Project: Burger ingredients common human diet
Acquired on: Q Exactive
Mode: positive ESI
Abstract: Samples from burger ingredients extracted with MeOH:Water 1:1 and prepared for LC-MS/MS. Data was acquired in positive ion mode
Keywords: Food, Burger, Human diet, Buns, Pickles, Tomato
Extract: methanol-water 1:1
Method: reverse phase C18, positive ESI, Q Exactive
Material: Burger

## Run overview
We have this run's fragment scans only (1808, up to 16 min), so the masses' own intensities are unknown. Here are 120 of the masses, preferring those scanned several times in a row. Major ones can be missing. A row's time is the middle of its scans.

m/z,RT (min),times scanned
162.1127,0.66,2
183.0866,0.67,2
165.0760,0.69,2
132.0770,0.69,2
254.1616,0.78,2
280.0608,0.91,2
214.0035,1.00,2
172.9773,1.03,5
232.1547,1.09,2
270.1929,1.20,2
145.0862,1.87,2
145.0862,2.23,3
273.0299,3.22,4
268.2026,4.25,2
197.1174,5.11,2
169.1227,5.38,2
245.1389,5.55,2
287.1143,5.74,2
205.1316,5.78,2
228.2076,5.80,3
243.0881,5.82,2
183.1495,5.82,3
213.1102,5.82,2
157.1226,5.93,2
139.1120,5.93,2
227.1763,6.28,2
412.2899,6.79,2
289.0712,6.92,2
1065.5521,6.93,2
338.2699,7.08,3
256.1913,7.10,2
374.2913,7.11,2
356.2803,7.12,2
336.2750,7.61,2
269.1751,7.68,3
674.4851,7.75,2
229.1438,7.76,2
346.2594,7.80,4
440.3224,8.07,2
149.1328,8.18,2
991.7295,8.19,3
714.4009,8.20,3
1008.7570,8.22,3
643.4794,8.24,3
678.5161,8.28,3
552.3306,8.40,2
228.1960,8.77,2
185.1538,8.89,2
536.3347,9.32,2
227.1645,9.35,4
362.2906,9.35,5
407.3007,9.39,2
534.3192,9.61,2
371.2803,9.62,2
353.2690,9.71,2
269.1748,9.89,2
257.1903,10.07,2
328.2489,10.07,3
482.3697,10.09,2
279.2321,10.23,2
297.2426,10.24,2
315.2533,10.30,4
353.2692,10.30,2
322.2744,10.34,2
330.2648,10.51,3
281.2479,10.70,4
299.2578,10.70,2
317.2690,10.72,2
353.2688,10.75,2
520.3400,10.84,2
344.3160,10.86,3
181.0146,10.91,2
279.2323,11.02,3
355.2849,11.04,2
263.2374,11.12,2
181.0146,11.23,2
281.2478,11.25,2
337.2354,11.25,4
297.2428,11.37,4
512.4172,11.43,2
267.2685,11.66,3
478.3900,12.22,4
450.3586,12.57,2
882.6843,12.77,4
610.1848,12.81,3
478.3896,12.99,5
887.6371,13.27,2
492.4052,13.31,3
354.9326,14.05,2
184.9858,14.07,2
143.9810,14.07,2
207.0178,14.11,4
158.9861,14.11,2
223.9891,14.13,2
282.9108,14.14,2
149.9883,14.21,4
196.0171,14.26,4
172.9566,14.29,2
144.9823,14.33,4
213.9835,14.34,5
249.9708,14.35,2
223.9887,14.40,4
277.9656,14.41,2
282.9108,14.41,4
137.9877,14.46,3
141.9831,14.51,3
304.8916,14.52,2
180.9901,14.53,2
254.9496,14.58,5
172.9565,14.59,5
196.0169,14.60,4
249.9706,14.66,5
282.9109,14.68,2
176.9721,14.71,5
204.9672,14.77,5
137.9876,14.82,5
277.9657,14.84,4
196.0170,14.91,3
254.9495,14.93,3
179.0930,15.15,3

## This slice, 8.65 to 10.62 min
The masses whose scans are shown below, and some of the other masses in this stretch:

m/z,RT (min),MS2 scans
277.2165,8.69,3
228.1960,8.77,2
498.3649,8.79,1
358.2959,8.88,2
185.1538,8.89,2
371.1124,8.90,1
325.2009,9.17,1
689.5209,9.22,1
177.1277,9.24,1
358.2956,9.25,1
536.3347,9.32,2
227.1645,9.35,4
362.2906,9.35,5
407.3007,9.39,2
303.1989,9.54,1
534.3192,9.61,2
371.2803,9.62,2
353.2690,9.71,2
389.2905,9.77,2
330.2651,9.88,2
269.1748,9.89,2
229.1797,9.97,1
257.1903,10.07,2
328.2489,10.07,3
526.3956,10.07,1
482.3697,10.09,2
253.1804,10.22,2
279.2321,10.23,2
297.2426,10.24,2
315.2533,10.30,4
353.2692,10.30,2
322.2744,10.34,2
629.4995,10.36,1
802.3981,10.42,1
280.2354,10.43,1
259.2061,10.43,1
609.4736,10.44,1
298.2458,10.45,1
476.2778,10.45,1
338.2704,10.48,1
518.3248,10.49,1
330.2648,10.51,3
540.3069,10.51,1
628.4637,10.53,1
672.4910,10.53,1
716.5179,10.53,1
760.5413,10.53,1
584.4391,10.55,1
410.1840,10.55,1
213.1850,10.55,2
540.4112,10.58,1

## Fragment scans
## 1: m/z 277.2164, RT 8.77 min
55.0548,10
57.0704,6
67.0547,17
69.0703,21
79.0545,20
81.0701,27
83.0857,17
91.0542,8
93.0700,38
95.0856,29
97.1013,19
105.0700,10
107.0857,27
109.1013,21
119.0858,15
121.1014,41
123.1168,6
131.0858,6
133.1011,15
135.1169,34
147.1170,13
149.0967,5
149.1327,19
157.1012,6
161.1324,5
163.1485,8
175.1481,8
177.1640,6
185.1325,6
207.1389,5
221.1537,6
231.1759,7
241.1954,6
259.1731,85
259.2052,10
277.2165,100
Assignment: Composition C18H29O2+; not identified further. Class: Fatty Acyls.
Fragment ions:
  55.0548: C4H7+
  57.0704: C4H9+
  67.0547: C5H7+
  69.0703: C5H9+
  79.0545: C6H7+
  81.0701: C6H9+
  83.0857: C6H11+
  91.0542: C7H7+
  93.0700: C7H9+
  95.0856: C7H11+
  97.1013: C7H13+
  105.0700: C8H9+
  107.0857: C8H11+
  109.1013: C8H13+
  119.0858: C9H11+
  121.1014: C9H13+
  123.1168: C9H15+
  131.0858: C10H11+
  133.1011: C10H13+
  135.1169: C10H15+
  147.1170: C11H15+
  149.0967: C10H13O+
  149.1327: C11H17+
  161.1324: C12H17+
  163.1485: C12H19+
  175.1481: C13H19+
  177.1640: C13H21+
  207.1389: C13H19O2+ (C5H10 lost)
  221.1537: C14H21O2+ (C4H8 lost)
  241.1954: C18H25+ (2 H2O lost)
  259.2052: C18H27O+ (H2O lost)
  277.2165: precursor

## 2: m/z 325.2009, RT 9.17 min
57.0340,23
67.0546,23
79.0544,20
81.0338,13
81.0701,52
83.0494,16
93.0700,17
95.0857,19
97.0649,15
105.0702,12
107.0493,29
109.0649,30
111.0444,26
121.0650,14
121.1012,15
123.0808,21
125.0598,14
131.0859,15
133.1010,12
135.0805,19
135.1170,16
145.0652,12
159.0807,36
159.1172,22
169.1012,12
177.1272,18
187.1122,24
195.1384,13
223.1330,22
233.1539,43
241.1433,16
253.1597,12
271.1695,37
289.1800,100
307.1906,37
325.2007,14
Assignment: Composition C18H29O5+; not identified further. A better scan would help confirm this.
Fragment ions:
  57.0340: C3H5O+
  67.0546: C5H7+
  79.0544: C6H7+
  81.0338: C5H5O+
  81.0701: C6H9+
  83.0494: C5H7O+
  93.0700: C7H9+
  95.0857: C7H11+
  97.0649: C6H9O+
  105.0702: C8H9+
  107.0493: C7H7O+
  109.0649: C7H9O+
  111.0444: C6H7O2+
  121.0650: C8H9O+
  121.1012: C9H13+
  123.0808: C8H11O+
  125.0598: C7H9O2+
  131.0859: C10H11+
  133.1010: C10H13+
  135.0805: C9H11O+
  135.1170: C10H15+
  145.0652: C10H9O+
  159.0807: C11H11O+
  159.1172: C12H15+
  169.1012: C13H13+
  177.1272: C12H17O+
  195.1384: C12H19O2+
  223.1330: C13H19O3+
  233.1539: C15H21O2+ (C3H8O3 lost)
  241.1433: C13H21O4+ (C5H8O lost)
  253.1597: C18H21O+
  271.1695: C18H23O2+ (3 H2O lost)
  289.1800: C18H25O3+ (2 H2O lost)
  307.1906: C18H27O4+ (H2O lost)
  325.2007: precursor

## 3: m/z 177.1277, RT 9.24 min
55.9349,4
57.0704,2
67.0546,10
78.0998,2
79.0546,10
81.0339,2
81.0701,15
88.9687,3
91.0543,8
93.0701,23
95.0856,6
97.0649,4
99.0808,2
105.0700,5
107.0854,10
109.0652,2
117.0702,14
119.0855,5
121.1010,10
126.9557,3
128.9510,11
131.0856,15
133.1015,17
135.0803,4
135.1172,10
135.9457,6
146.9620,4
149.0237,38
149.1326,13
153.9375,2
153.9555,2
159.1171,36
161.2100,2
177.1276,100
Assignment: Composition C12H17O+; not identified further.
Fragment ions:
  57.0704: C4H9+
  67.0546: C5H7+
  79.0546: C6H7+ (C6H10O lost)
  81.0339: C5H5O+ (C7H12 lost)
  81.0701: C6H9+ (C6H8O lost)
  91.0543: C7H7+ (C5H10O lost)
  93.0701: C7H9+ (C5H8O lost)
  95.0856: C7H11+ (C5H6O lost)
  97.0649: C6H9O+ (C6H8 lost)
  99.0808: C6H11O+ (C6H6 lost)
  105.0700: C8H9+ (C4H8O lost)
  107.0854: C8H11+ (C4H6O lost)
  109.0652: C7H9O+ (C5H8 lost)
  117.0702: C9H9+ (C3H8O lost)
  119.0855: C9H11+ (C3H6O lost)
  121.1010: C9H13+ (C3H4O lost)
  131.0856: C10H11+ (C2H6O lost)
  133.1015: C10H13+ (C2H4O lost)
  135.0803: C9H11O+ (C3H6 lost)
  135.1172: C10H15+ (C2H2O lost)
  149.1326: C11H17+ (CO lost)
  159.1171: C12H15+ (H2O lost)
  177.1276: precursor

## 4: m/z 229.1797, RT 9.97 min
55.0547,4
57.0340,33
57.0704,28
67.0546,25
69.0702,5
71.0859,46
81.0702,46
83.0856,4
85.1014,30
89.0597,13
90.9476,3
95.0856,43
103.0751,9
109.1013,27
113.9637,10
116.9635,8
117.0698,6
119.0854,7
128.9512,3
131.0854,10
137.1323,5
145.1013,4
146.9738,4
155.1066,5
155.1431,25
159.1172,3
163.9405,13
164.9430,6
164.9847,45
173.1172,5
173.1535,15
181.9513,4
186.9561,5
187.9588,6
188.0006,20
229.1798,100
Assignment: Likely the lipid MG 10:0 (C13H26O4, [M+H-H2O]+).
Fragment ions:
  55.0547: C4H7+
  57.0340: C3H5O+
  57.0704: C4H9+
  67.0546: C5H7+
  69.0702: C5H9+
  71.0859: C5H11+
  81.0702: C6H9+
  83.0856: C6H11+
  85.1014: C6H13+
  95.0856: C7H11+
  103.0751: C5H11O2+
  109.1013: C8H13+
  117.0698: C9H9+
  119.0854: C9H11+
  131.0854: C10H11+
  137.1323: C10H17+ (C3H8O3 lost)
  145.1013: C11H13+
  155.1066: C9H15O2+ (C4H10O lost)
  155.1431: C10H19O+ (C3H6O2 lost)
  159.1172: C12H15+
  173.1172: C9H17O3+ (C4H8 lost)
  173.1535: C10H21O2+ (C3H4O lost)
  229.1798: precursor

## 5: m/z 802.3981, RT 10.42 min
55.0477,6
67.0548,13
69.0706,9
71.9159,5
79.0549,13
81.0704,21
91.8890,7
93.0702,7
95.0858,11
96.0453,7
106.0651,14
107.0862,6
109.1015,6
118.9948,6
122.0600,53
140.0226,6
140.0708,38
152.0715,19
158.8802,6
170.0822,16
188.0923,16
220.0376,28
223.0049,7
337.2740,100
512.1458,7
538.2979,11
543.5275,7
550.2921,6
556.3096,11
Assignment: Small ions: 140.0708 C7H10NO2+, 122.0600 C7H8NO+, 109.1015 C8H13+, 107.0862 C8H11+, 106.0651 C7H8N+, 95.0858 C7H11+, 93.0702 C7H9+, 81.0704 C6H9+, 79.0549 C6H7+, 69.0706 C5H9+, 67.0548 C5H7+.

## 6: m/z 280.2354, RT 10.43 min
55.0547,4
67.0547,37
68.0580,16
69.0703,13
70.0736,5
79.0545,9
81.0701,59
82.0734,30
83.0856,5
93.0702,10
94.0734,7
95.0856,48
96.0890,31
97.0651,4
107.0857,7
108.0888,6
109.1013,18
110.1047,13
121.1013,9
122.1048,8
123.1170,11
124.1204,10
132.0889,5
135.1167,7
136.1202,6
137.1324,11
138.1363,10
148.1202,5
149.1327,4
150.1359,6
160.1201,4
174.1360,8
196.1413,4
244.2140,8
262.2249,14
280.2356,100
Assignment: Composition C18H31O2+; not identified further. Class: Fatty Acyls. What was isolated is the M+1 isotope of that ion.

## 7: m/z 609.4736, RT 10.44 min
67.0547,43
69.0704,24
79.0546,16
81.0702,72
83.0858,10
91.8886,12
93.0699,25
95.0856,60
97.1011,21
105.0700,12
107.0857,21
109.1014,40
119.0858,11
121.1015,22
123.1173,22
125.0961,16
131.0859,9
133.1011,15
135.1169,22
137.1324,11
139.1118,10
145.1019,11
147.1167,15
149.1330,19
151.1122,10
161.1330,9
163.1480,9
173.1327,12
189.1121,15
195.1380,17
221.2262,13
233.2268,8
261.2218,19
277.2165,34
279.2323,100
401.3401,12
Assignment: Tentative composition C36H65O7+. This ion alone may not settle the call.
Fragment ions:
  67.0547: C5H7+
  69.0704: C5H9+
  79.0546: C6H7+
  81.0702: C6H9+
  83.0858: C6H11+
  93.0699: C7H9+
  95.0856: C7H11+
  97.1011: C7H13+
  105.0700: C8H9+
  107.0857: C8H11+
  109.1014: C8H13+
  119.0858: C9H11+
  121.1015: C9H13+
  123.1173: C9H15+
  125.0961: C8H13O+
  131.0859: C10H11+
  133.1011: C10H13+
  135.1169: C10H15+
  137.1324: C10H17+
  139.1118: C9H15O+
  145.1019: C11H13+
  147.1167: C11H15+
  149.1330: C11H17+
  151.1122: C10H15O+
  161.1330: C12H17+
  163.1480: C12H19+
  173.1327: C13H17+
  189.1121: C9H17O4+
  195.1380: C12H19O2+
  221.2262: C16H29+
  233.2268: C17H29+
  261.2218: C18H29O+
  277.2165: C18H29O2+
  279.2323: C18H31O2+

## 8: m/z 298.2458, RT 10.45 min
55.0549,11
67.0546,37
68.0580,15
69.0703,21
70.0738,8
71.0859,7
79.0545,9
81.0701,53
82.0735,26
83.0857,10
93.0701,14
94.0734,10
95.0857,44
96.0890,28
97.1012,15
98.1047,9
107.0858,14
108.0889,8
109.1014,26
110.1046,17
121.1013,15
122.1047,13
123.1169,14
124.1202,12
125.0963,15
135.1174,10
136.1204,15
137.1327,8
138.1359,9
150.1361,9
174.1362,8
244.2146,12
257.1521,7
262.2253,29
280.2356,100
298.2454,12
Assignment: Composition C18H33O3+; not identified further. What was isolated is the M+1 isotope of that ion.

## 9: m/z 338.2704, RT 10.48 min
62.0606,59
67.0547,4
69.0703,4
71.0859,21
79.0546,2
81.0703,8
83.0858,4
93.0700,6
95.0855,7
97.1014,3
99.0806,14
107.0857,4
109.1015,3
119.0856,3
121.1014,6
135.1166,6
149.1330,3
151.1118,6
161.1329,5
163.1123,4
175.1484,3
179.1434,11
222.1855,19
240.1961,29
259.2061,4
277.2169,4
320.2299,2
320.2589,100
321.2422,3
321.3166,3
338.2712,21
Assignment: Likely the lipid NAE 18:3;O (C20H35NO3, [M+H]+).
Fragment ions:
  62.0606: C2H8NO+
  69.0703: C5H9+
  71.0859: C5H11+
  81.0703: C6H9+
  83.0858: C6H11+
  93.0700: C7H9+
  95.0855: C7H11+
  99.0806: C6H11O+
  121.1014: C9H13+
  135.1166: C10H15+
  151.1118: C10H15O+
  161.1329: C12H17+
  179.1434: C12H19O+
  222.1855: C14H24NO+
  240.1961: C14H26NO2+ (C6H10O lost)
  320.2589: C20H34NO2+ (H2O lost)
  338.2712: precursor

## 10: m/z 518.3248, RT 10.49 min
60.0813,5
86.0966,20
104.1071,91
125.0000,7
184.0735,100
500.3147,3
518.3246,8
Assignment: Level 3: LPC 18:3 | C26H48NO7P | [M+H]+.
Fragment ions:
  60.0813: C3H10N+
  86.0966: C5H12N+
  104.1071: C5H14NO+
  125.0000: C2H6O4P+
  184.0735: C5H15NO4P+
  518.3246: precursor

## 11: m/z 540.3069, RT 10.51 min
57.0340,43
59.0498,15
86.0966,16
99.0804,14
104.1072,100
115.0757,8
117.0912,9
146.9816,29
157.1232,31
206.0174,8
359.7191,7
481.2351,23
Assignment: Elutes with scan 10, and the two masses fit one molecule, C26H48NO7P, as [M+H]+ there and [M+Na]+ here. The ion is then C26H48NNaO7P+.
Fragment ions:
  57.0340: C3H5O+
  59.0498: C3H7O+
  86.0966: C5H12N+
  99.0804: C6H11O+
  104.1072: C5H14NO+
  115.0757: C6H11O2+
  117.0912: C6H13O2+
  146.9816: C2H5NaO4P+
  157.1232: C9H17O2+

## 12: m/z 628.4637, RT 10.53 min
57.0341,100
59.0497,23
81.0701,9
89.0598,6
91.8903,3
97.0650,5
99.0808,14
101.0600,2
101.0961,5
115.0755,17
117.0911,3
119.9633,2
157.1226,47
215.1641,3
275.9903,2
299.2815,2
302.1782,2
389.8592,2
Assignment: Likely formula C31H62O11 ([M+NH4]+, ion C31H66NO11+).
Fragment ions:
  57.0341: C3H5O+
  59.0497: C3H7O+
  81.0701: C6H9+
  89.0598: C4H9O2+
  97.0650: C6H9O+
  99.0808: C6H11O+
  101.0961: C6H13O+
  115.0755: C6H11O2+
  157.1226: C9H17O2+

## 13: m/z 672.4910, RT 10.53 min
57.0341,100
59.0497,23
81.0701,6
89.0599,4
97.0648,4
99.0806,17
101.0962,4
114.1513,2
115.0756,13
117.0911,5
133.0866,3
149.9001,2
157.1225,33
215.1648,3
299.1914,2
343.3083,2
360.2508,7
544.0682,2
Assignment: Likely formula C33H66O12 ([M+NH4]+, ion C33H70NO12+).
Fragment ions:
  57.0341: C3H5O+
  59.0497: C3H7O+
  81.0701: C6H9+
  89.0599: C4H9O2+
  99.0806: C6H11O+
  101.0962: C6H13O+
  115.0756: C6H11O2+
  117.0911: C6H13O2+
  157.1225: C9H17O2+
Ranked candidates for C33H66O12 [M+NH4]+:
  CC(O)COC(C)COC(C)COC(C)COC(C)COC(C)COC(C)COC(C)COC(C)COC(C)COCC1CO1 (in silico), p=5%
  C=CCOCC(C)OCC(C)OCC(C)OCC(C)OCC(C)OCC(C)OCC(C)OCC(C)OCCOCCOCCO (in silico), p=5%
  none of these, p=90%

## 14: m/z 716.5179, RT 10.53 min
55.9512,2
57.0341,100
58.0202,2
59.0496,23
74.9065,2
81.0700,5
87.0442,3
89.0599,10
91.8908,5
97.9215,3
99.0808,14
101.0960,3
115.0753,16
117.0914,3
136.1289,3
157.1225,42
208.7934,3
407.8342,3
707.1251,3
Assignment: Tentative composition C35H74NO13+.
Fragment ions:
  57.0341: C3H5O+
  59.0496: C3H7O+
  81.0700: C6H9+
  89.0599: C4H9O2+
  99.0808: C6H11O+
  115.0753: C6H11O2+
  157.1225: C9H17O2+

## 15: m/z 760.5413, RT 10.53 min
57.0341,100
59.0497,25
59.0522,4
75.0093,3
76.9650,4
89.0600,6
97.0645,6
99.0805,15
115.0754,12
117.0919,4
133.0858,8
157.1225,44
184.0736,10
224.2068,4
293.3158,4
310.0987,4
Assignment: Tentative composition C37H78NO14+.
Fragment ions:
  57.0341: C3H5O+
  59.0497: C3H7O+
  89.0600: C4H9O2+
  97.0645: C6H9O+
  99.0805: C6H11O+
  115.0754: C6H11O2+
  133.0858: C6H13O3+
  157.1225: C9H17O2+

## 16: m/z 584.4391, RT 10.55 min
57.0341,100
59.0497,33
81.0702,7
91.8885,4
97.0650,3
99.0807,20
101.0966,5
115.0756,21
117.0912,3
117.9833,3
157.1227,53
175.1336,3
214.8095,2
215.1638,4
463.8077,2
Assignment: Likely formula C29H58O10 ([M+NH4]+, ion C29H62NO10+). Class: Organooxygen compounds.
Fragment ions:
  57.0341: C3H5O+
  59.0497: C3H7O+
  81.0702: C6H9+
  99.0807: C6H11O+
  101.0966: C6H13O+
  115.0756: C6H11O2+
  157.1227: C9H17O2+
Ranked candidates for C29H58O10 [M+NH4]+:
  C=COC(C)COC(C)COC(C)COC(C)COC(C)COC(C)COC(C)COC(C)COC(C)CO, p=14%
  C=COCC(C)OCC(C)OCC(C)OCC(C)OCC(C)OCC(C)OCC(C)OCC(C)OCC(C)O (in silico), p=3%
  none of these, p=83%

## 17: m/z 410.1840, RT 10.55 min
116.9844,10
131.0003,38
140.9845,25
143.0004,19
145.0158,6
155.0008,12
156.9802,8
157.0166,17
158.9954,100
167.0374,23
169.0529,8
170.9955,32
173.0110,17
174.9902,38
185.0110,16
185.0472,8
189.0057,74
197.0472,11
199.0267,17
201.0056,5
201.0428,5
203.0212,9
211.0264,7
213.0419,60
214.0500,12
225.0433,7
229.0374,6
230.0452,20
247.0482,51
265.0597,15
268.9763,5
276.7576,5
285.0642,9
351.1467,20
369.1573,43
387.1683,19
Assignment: Reads as metal adduct ion.

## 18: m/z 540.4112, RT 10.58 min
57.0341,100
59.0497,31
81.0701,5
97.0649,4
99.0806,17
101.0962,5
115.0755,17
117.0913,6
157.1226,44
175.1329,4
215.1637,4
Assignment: Likely formula C27H54O9 ([M+NH4]+, ion C27H58NO9+). Class: Organooxygen compounds.
Fragment ions:
  57.0341: C3H5O+
  59.0497: C3H7O+
  81.0701: C6H9+
  99.0806: C6H11O+
  101.0962: C6H13O+
  115.0755: C6H11O2+
  117.0913: C6H13O2+
  157.1226: C9H17O2+
Ranked candidates for C27H54O9 [M+NH4]+:
  C=CCOCC(C)OCC(C)OCC(C)OCC(C)OCC(C)OCC(C)OCC(C)OCC(C)O (in silico), p=19%
  C=CCOC(C)COC(C)COC(C)COC(C)COC(C)COC(C)COC(C)COC(C)CO (in silico), p=3%
  none of these, p=78%

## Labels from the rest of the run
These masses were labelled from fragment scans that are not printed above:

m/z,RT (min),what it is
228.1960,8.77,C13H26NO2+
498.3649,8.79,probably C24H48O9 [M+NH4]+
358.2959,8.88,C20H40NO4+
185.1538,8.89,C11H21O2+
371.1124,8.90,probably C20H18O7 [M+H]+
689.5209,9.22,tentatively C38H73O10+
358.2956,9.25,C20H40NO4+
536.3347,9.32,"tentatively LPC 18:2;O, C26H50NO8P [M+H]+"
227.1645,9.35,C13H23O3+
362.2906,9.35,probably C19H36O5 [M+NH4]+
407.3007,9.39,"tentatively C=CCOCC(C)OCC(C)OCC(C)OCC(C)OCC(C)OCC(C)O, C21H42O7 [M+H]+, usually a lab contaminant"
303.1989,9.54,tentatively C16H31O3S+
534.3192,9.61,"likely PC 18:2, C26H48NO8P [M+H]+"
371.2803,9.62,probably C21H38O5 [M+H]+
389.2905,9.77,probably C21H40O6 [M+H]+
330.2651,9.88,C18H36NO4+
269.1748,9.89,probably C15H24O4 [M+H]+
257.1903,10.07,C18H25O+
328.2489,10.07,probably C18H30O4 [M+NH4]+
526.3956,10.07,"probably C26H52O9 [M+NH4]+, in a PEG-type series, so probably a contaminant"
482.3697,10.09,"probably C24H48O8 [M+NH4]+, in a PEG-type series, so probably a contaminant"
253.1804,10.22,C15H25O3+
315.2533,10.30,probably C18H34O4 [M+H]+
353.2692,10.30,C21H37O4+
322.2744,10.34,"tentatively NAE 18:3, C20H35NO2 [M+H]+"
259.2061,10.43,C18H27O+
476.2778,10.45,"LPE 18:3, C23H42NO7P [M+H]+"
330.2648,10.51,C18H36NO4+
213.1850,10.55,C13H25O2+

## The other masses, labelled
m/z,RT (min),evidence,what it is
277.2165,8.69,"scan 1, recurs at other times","C18H29O2+ (perhaps background, or a peak's tail)"
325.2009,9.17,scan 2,probably C18H29O5+
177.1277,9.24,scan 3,C12H17O+
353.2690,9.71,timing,probably [M+H-2H2O]+ of the molecule that gives 389.2905 (C21H40O6)
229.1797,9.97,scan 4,"likely MG 10:0, C13H26O4 [M+H-H2O]+"
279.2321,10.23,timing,probably [M+H-2H2O]+ of the molecule that gives 315.2533 (C18H34O4)
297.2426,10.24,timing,probably [M+H-H2O]+ of the molecule that gives 315.2533 (C18H34O4)
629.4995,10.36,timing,probably [2M+H]+ of the molecule that gives 315.2533 (C18H34O4)
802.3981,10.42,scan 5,no label
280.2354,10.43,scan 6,perhaps an isotope peak of C18H31O2+
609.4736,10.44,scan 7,tentatively C36H65O7+
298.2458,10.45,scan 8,perhaps an isotope peak of C18H33O3+
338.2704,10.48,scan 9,"likely NAE 18:3;O, C20H35NO3 [M+H]+"
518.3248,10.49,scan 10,"LPC 18:3, C26H48NO7P [M+H]+"
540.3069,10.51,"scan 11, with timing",probably [M+Na]+ of the molecule that gives 518.3248 (LPC 18:3)
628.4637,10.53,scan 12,"probably C31H62O11 [M+NH4]+, in a PEG-type series, so probably a contaminant"
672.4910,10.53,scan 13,"probably C33H66O12 [M+NH4]+, in a PEG-type series, so probably a contaminant"
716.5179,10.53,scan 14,"tentatively C35H74NO13+, in a PEG-type series, so probably a contaminant"
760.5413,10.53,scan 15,tentatively C37H78NO14+
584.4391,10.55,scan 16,"probably C29H58O10 [M+NH4]+, in a PEG-type series, so probably a contaminant"
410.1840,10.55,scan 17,probably a metal adduct ion
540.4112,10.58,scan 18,"probably C27H54O9 [M+NH4]+, in a PEG-type series, so probably a contaminant"

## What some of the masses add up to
- At 9.77 min, 2 masses probably come from one molecule, C21H40O6: 389.2905 [M+H]+ and 353.2690 [M+H-2H2O]+.
- At 10.30 min, 4 masses probably come from one molecule, C18H34O4: 315.2533 [M+H]+, 297.2426 [M+H-H2O]+, 279.2321 [M+H-2H2O]+ and 629.4995 [2M+H]+.
- At 10.49 min, 2 masses probably come from one molecule, LPC 18:3 (C26H48NO7P): 518.3248 [M+H]+ and 540.3069 [M+Na]+.